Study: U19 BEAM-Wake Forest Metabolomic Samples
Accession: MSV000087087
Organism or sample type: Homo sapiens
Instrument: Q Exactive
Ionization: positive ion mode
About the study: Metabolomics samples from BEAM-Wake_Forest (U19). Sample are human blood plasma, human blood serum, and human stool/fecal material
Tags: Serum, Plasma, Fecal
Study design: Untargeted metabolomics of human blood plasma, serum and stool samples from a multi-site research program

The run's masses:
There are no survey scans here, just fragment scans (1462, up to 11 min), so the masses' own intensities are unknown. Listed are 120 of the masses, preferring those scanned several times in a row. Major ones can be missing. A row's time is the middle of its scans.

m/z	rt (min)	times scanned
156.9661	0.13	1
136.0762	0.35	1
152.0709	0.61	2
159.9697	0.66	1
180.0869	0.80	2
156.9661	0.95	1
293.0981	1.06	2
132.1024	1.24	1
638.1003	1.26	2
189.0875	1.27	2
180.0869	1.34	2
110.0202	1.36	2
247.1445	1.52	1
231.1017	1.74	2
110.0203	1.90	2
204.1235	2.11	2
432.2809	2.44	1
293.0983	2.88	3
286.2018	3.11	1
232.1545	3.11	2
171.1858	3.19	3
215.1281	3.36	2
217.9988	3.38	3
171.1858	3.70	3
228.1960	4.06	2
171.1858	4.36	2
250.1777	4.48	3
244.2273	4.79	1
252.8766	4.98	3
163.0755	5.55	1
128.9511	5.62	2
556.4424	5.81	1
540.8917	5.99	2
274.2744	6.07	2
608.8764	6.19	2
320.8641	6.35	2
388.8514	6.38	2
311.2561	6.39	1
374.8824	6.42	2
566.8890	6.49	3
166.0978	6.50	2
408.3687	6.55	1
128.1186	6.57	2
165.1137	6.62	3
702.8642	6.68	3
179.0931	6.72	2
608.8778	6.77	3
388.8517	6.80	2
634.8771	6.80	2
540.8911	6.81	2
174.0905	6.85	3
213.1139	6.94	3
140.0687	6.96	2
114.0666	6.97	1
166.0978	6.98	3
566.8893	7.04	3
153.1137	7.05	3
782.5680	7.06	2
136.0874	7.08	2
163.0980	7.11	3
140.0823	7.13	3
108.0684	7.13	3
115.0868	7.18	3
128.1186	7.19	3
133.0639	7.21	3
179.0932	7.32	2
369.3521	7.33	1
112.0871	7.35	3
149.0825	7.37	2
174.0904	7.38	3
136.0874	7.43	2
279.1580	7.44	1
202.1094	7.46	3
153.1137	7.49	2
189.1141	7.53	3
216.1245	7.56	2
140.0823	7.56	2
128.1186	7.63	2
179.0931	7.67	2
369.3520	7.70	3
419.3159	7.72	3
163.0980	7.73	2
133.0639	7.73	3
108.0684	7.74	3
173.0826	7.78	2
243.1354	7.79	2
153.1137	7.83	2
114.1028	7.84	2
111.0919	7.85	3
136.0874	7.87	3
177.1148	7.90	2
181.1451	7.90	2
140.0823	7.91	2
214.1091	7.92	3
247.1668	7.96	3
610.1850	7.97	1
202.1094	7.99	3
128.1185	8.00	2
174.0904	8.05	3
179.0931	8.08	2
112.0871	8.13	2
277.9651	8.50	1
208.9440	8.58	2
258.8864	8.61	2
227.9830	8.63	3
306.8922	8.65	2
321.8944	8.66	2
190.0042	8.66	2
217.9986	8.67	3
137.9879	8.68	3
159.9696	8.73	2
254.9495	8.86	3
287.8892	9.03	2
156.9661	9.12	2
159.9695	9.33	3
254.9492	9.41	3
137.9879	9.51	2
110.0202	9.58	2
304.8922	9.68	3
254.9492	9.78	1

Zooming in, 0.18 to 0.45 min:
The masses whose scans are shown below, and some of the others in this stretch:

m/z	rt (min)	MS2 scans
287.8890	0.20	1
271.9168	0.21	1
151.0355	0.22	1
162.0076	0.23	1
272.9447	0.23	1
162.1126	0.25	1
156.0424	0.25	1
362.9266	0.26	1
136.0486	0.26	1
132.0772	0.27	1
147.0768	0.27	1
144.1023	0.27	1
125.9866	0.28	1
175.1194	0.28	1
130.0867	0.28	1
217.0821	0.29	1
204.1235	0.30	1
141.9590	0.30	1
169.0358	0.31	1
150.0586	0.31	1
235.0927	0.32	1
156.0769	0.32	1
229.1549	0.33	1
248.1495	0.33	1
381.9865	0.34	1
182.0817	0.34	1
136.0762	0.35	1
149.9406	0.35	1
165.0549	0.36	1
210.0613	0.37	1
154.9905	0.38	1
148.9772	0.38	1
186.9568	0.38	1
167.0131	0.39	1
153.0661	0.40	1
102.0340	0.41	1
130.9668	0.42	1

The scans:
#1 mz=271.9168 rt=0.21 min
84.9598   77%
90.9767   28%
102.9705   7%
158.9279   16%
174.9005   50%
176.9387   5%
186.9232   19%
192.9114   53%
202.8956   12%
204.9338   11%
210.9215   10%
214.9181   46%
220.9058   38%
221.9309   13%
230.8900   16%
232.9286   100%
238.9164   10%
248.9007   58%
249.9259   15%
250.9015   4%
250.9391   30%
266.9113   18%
Likely inorganic or metal-containing ion. Estimated probability 0.80.

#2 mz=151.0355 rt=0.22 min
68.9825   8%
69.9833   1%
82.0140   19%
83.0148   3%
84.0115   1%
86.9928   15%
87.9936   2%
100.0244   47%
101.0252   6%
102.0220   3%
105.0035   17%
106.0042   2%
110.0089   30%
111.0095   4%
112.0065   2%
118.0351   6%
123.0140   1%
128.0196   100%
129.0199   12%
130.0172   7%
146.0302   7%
Reads as magnesium adduct ion (MgC5H7N2O2+). Estimated probability 0.79.

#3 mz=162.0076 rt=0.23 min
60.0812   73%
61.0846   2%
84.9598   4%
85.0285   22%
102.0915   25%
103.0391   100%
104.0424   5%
Likely inorganic or metal-containing ion. A better scan would help confirm this. Estimated probability 0.78.

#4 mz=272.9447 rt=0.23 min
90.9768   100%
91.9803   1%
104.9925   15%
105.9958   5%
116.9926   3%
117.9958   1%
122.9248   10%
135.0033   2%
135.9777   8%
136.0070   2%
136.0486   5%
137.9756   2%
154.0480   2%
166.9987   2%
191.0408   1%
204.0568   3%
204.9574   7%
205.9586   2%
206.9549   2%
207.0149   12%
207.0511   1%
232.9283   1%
Likely inorganic or metal-containing ion. A better scan would help confirm this. Estimated probability 0.78.

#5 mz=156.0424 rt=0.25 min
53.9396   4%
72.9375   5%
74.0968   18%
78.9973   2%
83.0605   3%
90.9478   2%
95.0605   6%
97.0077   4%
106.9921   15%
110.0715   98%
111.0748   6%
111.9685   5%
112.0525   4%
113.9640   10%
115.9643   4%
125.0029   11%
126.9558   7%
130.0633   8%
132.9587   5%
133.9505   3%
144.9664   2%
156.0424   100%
No formula scored well. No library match.

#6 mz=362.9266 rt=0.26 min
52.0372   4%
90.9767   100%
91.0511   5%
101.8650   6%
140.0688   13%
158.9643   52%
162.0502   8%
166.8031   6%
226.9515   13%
Likely salt cluster ion. Estimated probability 0.80.

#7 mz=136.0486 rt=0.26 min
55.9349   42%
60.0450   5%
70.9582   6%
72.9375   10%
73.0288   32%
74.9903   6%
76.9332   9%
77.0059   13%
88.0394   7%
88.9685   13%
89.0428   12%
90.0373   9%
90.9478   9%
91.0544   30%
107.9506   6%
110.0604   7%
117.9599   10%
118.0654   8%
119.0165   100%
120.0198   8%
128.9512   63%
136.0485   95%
Tentative composition C4H7N3NaO+. This ion alone may not settle the call. Much of the strong signal is not assigned to this ion.

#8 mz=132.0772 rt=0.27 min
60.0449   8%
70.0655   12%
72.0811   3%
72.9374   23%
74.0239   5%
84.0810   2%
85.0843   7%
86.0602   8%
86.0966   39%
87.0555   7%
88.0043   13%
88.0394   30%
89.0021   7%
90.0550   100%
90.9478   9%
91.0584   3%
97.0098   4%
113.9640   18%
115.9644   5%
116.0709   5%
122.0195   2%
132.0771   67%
Likely Creatine, CN(CC(=O)O)C(=N)N (C4H9N3O2, [M+H]+). Estimated probability 0.86.
Peaks: 132.0771: C4H10N3O2+ precursor; 90.0550: C3H8NO2+ (loss of CH2N2); 88.0394: C3H6NO2+ (loss of CH4N2); 87.0555: C3H7N2O+ (loss of CH3NO); 74.0239: C2H4NO2+ (loss of C2H6N2); 60.0449: C2H6NO+ (loss of C2H4N2O)
Structure candidates for C4H9N3O2 [M+H]+, most likely first: Creatine, CN(CC(=O)O)C(=N)N, p=0.86; other, p=0.14

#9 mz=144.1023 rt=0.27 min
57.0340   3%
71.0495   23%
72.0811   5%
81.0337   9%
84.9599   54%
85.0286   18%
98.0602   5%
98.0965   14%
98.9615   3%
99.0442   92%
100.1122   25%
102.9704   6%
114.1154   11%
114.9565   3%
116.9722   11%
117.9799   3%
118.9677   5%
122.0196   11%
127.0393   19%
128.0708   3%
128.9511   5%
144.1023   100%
Tentative composition C7H14NO2+. Estimated probability 0.74.
Peaks: 144.1023: C7H14NO2+ precursor; 100.1122: C6H14N+ (loss of CO2); 99.0442: C5H7O2+ (loss of C2H7N); 98.0965: C6H12N+ (loss of CH2O2); 98.0602: C5H8NO+ (loss of C2H6O); 85.0286: C4H5O2+ (loss of C3H9N); 81.0337: C5H5O+; 72.0811: C4H10N+ (loss of C3H4O2); 71.0495: C4H7O+ (loss of C3H7NO)

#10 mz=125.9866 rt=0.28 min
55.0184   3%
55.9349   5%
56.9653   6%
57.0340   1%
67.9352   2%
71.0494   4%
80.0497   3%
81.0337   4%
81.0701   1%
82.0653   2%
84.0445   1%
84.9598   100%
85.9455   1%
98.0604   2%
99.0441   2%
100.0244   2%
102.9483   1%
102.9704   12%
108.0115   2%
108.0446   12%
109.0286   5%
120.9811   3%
Reads as calcium adduct ion (CaC3H4NO2+). Estimated probability 0.65.

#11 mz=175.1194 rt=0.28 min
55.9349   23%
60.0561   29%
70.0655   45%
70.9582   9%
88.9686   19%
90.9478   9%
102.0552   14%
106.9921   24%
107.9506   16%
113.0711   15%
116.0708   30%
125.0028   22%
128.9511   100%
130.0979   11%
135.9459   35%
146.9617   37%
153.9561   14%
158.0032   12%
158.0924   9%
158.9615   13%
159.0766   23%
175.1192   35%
Tentative composition C6H15N4O2+. Much of the strong signal is not assigned to this ion.

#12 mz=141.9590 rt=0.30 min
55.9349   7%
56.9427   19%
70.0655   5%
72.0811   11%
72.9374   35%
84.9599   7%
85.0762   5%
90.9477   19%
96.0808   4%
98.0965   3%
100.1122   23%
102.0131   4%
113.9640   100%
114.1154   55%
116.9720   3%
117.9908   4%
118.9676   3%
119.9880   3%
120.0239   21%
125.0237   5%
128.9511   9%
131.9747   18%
Likely inorganic or metal-containing ion. Estimated probability 0.80.

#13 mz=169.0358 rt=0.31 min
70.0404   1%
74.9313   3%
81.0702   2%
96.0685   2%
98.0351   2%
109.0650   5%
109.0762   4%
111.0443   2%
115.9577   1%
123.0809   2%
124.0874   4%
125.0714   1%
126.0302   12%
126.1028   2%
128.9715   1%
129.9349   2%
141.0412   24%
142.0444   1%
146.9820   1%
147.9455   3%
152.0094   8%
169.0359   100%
Likely Uric acid, O=c1[nH]c(=O)c2[nH]c(O)nc2[nH]1 (C5H4N4O3, [M+H]+). Estimated probability 0.82. Likely class: Imidazopyrimidines.
Peaks: 169.0359: C5H5N4O3+ precursor; 141.0412: C4H5N4O2+ (loss of CO); 126.0302: C4H4N3O2+ (loss of HNCO); 98.0351: C3H4N3O+ (loss of C2HNO2)
Structure candidates for C5H4N4O3 [M+H]+, most likely first: Uric acid, O=c1[nH]c(=O)c2[nH]c(O)nc2[nH]1, p=0.82; 2,4-dihydro-1H-pyrazolo[4,3-d]pyrimidine-3,5,7-trione, O=c1[nH]c(=O)c2[nH][nH]c(=O)c2[nH]1, p=0.04; other, p=0.14

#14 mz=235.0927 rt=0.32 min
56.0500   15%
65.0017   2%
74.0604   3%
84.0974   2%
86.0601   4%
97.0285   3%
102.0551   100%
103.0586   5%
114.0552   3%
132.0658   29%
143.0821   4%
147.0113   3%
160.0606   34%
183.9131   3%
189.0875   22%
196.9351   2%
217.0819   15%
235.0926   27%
Likely Ethylenediaminetriacetic acid, O=C(O)CNCCN(CC(=O)O)CC(=O)O (C8H14N2O6, [M+H]+). Estimated probability 0.71. Likely class: Carboxylic acids and derivatives.
Peaks: 235.0926: C8H15N2O6+ precursor; 217.0819: C8H13N2O5+ (loss of H2O); 189.0875: C7H13N2O4+ (loss of CH2O2); 160.0606: C6H10NO4+ (piece *CCN(CC(=O)O)CC(=O)O); 132.0658: C5H10NO3+; 102.0551: C4H8NO2+ (piece *CCNCC(=O)O); 86.0601: C4H8NO+; 56.0500: C3H6N+
Structure candidates for C8H14N2O6 [M+H]+, most likely first: Ethylenediaminetriacetic acid, O=C(O)CNCCN(CC(=O)O)CC(=O)O, p=0.71; other, p=0.29

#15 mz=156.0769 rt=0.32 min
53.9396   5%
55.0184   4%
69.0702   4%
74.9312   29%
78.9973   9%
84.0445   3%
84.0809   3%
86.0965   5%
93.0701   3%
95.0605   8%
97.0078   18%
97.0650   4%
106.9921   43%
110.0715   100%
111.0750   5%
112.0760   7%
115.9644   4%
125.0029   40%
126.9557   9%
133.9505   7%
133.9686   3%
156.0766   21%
Best structure, with high confidence: histidine, NC(Cc1c[nH]cn1)C(=O)O (C6H9N3O2, [M+H]+). Much of the strong signal is not assigned to this ion.

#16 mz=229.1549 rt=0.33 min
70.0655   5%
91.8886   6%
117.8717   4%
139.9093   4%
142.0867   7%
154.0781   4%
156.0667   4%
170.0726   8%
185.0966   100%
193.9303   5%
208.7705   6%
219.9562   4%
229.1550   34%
Tentative composition C11H21N2O3+. A better scan would help confirm this. Much of the strong signal is not assigned to this ion.

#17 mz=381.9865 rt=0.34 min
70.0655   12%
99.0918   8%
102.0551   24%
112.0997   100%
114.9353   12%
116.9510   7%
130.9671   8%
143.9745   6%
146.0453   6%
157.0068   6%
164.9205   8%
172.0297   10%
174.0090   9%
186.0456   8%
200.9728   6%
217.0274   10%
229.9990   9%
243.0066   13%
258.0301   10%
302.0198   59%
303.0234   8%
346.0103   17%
Reads as iron adduct ion (FeC13H12NO9+). Estimated probability 0.62.

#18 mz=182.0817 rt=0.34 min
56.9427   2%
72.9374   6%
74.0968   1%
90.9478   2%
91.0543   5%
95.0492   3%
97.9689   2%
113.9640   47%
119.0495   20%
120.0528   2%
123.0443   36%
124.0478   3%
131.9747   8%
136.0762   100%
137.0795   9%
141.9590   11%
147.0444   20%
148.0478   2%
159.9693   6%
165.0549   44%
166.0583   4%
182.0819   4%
Best structure, with high confidence: Tyrosine, NC(Cc1ccc(O)cc1)C(=O)O (C9H11NO3, [M+H]+). Estimated probability 0.94. Likely class: Carboxylic acids and derivatives.
Peaks: 182.0819: C9H12NO3+ precursor; 165.0549: C9H9O3+ (loss of NH3); 147.0444: C9H7O2+ (loss of H2O + NH3); 136.0762: C8H10NO+ tyrosine immonium; 123.0443: C7H7O2+ (loss of C2H5NO); 119.0495: C8H7O+ (loss of CH5NO2); 91.0543: C7H7+ benzyl/tropylium
Structure candidates for C9H11NO3 [M+H]+, most likely first: Tyrosine, NC(Cc1ccc(O)cc1)C(=O)O, p=0.94; other, p=0.06

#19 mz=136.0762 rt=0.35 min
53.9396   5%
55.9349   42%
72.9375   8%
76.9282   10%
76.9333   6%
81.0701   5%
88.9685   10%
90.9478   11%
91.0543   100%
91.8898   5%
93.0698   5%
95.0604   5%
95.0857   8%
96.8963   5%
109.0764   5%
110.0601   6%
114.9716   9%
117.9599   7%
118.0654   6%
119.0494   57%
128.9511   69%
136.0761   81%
Composition C8H10NO+; not identified further. A better scan would help confirm this. Estimated probability 0.98.
Peaks: 136.0761: C8H10NO+ precursor; 119.0494: C8H7O+ (loss of NH3); 118.0654: C8H8N+ (loss of H2O); 110.0601: C6H8NO+ (loss of C2H2); 93.0698: C7H9+ (loss of HNCO); 91.0543: C7H7+ (loss of CH3NO); 81.0701: C6H9+ (loss of C2HNO)

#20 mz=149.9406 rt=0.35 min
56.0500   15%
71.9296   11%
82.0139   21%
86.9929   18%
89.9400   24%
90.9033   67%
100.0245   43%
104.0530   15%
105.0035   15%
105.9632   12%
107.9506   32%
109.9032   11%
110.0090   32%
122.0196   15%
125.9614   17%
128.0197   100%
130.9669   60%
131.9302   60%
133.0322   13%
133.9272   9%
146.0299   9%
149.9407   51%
Precursor loses H2O to 131.9302. No formula scored well. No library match.

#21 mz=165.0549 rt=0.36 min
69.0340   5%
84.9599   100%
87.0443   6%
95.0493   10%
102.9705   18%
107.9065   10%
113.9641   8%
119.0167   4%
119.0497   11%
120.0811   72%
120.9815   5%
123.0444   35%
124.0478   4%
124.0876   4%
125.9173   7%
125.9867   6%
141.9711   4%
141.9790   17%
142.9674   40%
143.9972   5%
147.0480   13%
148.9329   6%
Comes out with scan 18, and together they fit one molecule, C9H11NO3, as [M+H]+ there and [M+H-NH3]+ here. Without that clue: Precursor loses C2H2O to 123.0444, CH2O2 to 119.0497. No formula scored well. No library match.

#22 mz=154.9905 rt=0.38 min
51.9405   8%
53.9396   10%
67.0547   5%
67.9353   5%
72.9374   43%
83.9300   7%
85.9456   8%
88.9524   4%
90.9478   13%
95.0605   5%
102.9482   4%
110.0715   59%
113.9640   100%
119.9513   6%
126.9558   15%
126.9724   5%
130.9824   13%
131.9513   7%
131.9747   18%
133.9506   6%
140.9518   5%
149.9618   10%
Likely inorganic or metal-containing ion. Estimated probability 0.80.

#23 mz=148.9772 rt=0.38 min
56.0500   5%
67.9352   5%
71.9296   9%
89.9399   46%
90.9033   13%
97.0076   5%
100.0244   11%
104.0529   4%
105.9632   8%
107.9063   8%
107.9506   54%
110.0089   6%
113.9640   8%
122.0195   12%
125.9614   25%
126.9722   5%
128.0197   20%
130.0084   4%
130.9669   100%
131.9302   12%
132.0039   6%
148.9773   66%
Likely inorganic or metal-containing ion. Estimated probability 0.80.

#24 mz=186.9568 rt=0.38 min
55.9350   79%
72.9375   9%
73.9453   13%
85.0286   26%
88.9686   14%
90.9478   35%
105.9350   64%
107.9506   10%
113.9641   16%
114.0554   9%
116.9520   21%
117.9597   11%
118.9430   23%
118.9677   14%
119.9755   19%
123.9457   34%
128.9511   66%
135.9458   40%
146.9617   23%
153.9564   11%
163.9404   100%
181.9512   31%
Likely inorganic or metal-containing ion. Estimated probability 0.80.

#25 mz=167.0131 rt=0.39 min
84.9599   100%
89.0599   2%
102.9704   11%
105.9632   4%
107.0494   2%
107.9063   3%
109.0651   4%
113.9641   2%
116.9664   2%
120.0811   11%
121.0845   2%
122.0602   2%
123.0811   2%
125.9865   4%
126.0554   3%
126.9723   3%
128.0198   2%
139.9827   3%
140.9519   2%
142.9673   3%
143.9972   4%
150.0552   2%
Likely inorganic or metal-containing ion. Estimated probability 0.80.

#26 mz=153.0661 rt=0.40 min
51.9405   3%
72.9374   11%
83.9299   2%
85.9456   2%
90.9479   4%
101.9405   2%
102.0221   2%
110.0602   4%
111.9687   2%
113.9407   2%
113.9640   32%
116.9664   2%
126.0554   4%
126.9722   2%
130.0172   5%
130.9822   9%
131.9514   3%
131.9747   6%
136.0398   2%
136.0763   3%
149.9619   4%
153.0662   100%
Composition C7H9N2O2+; not identified further.

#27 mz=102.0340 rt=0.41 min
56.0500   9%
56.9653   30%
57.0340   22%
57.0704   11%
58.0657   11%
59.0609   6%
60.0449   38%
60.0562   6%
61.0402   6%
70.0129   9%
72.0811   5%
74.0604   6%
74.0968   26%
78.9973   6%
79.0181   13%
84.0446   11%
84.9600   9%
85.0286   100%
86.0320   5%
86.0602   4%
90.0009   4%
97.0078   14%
No formula scored well. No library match.

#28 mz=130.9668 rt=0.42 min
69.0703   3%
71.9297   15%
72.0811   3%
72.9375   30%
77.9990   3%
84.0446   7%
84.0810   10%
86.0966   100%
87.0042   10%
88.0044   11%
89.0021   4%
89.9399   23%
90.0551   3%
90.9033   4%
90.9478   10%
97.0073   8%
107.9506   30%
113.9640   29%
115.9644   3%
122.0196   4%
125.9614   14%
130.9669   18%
Reads as iron adduct ion (FeC2H5NO2+). Estimated probability 0.97.

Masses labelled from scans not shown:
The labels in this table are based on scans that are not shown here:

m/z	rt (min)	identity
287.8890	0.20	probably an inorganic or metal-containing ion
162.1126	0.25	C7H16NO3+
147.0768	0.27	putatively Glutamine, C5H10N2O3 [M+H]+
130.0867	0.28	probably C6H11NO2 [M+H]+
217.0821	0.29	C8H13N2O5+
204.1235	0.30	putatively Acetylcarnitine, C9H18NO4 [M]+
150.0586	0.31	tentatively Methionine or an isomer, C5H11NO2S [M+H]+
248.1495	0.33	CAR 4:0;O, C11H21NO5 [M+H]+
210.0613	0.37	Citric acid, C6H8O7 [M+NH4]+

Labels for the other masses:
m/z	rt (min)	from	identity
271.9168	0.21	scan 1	probably an inorganic or metal-containing ion
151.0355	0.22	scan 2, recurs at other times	probably a magnesium adduct ion (perhaps background, or a peak's tail)
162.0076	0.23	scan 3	probably an inorganic or metal-containing ion
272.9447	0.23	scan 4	probably an inorganic or metal-containing ion
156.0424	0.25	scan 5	no label
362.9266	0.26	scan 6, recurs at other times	probably a salt cluster ion (perhaps background, or a peak's tail)
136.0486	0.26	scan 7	tentatively C4H7N3NaO+ (the spectrum may be mixed)
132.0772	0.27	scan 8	likely Creatine, C4H9N3O2 [M+H]+
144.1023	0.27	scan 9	tentatively C7H14NO2+
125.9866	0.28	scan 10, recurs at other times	probably a calcium adduct ion (perhaps background, or a peak's tail)
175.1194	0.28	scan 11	tentatively C6H15N4O2+ (the spectrum may be mixed)
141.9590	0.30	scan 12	probably an inorganic or metal-containing ion
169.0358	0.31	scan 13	likely Uric acid, C5H4N4O3 [M+H]+
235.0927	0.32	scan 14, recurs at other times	likely Ethylenediaminetriacetic acid, C8H14N2O6 [M+H]+ (perhaps background, or a peak's tail)
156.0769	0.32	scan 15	likely histidine, C6H9N3O2 [M+H]+ (the spectrum may be mixed)
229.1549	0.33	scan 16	tentatively C11H21N2O3+ (the spectrum may be mixed)
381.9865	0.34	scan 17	probably an iron adduct ion
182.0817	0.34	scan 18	Tyrosine, C9H11NO3 [M+H]+
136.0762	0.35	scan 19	probably C8H10NO+
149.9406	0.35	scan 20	no label
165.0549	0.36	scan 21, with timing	probably [M+H-NH3]+ of the molecule that gives 182.0817 (Tyrosine)
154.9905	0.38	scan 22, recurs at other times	probably an inorganic or metal-containing ion (perhaps background, or a peak's tail)
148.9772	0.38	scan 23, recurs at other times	probably an inorganic or metal-containing ion (perhaps background, or a peak's tail)
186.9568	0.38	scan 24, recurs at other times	probably an inorganic or metal-containing ion (perhaps background, or a peak's tail)
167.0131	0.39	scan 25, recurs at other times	probably an inorganic or metal-containing ion (perhaps background, or a peak's tail)
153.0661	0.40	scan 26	probably C7H9N2O2+
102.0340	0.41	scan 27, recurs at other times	no label (perhaps background, or a peak's tail)
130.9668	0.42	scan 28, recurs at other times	probably an iron adduct ion (perhaps background, or a peak's tail)

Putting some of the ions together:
- At 0.34 min, 2 masses probably come from one molecule, Tyrosine (C9H11NO3): 182.0817 [M+H]+ and 165.0549 [M+H-NH3]+.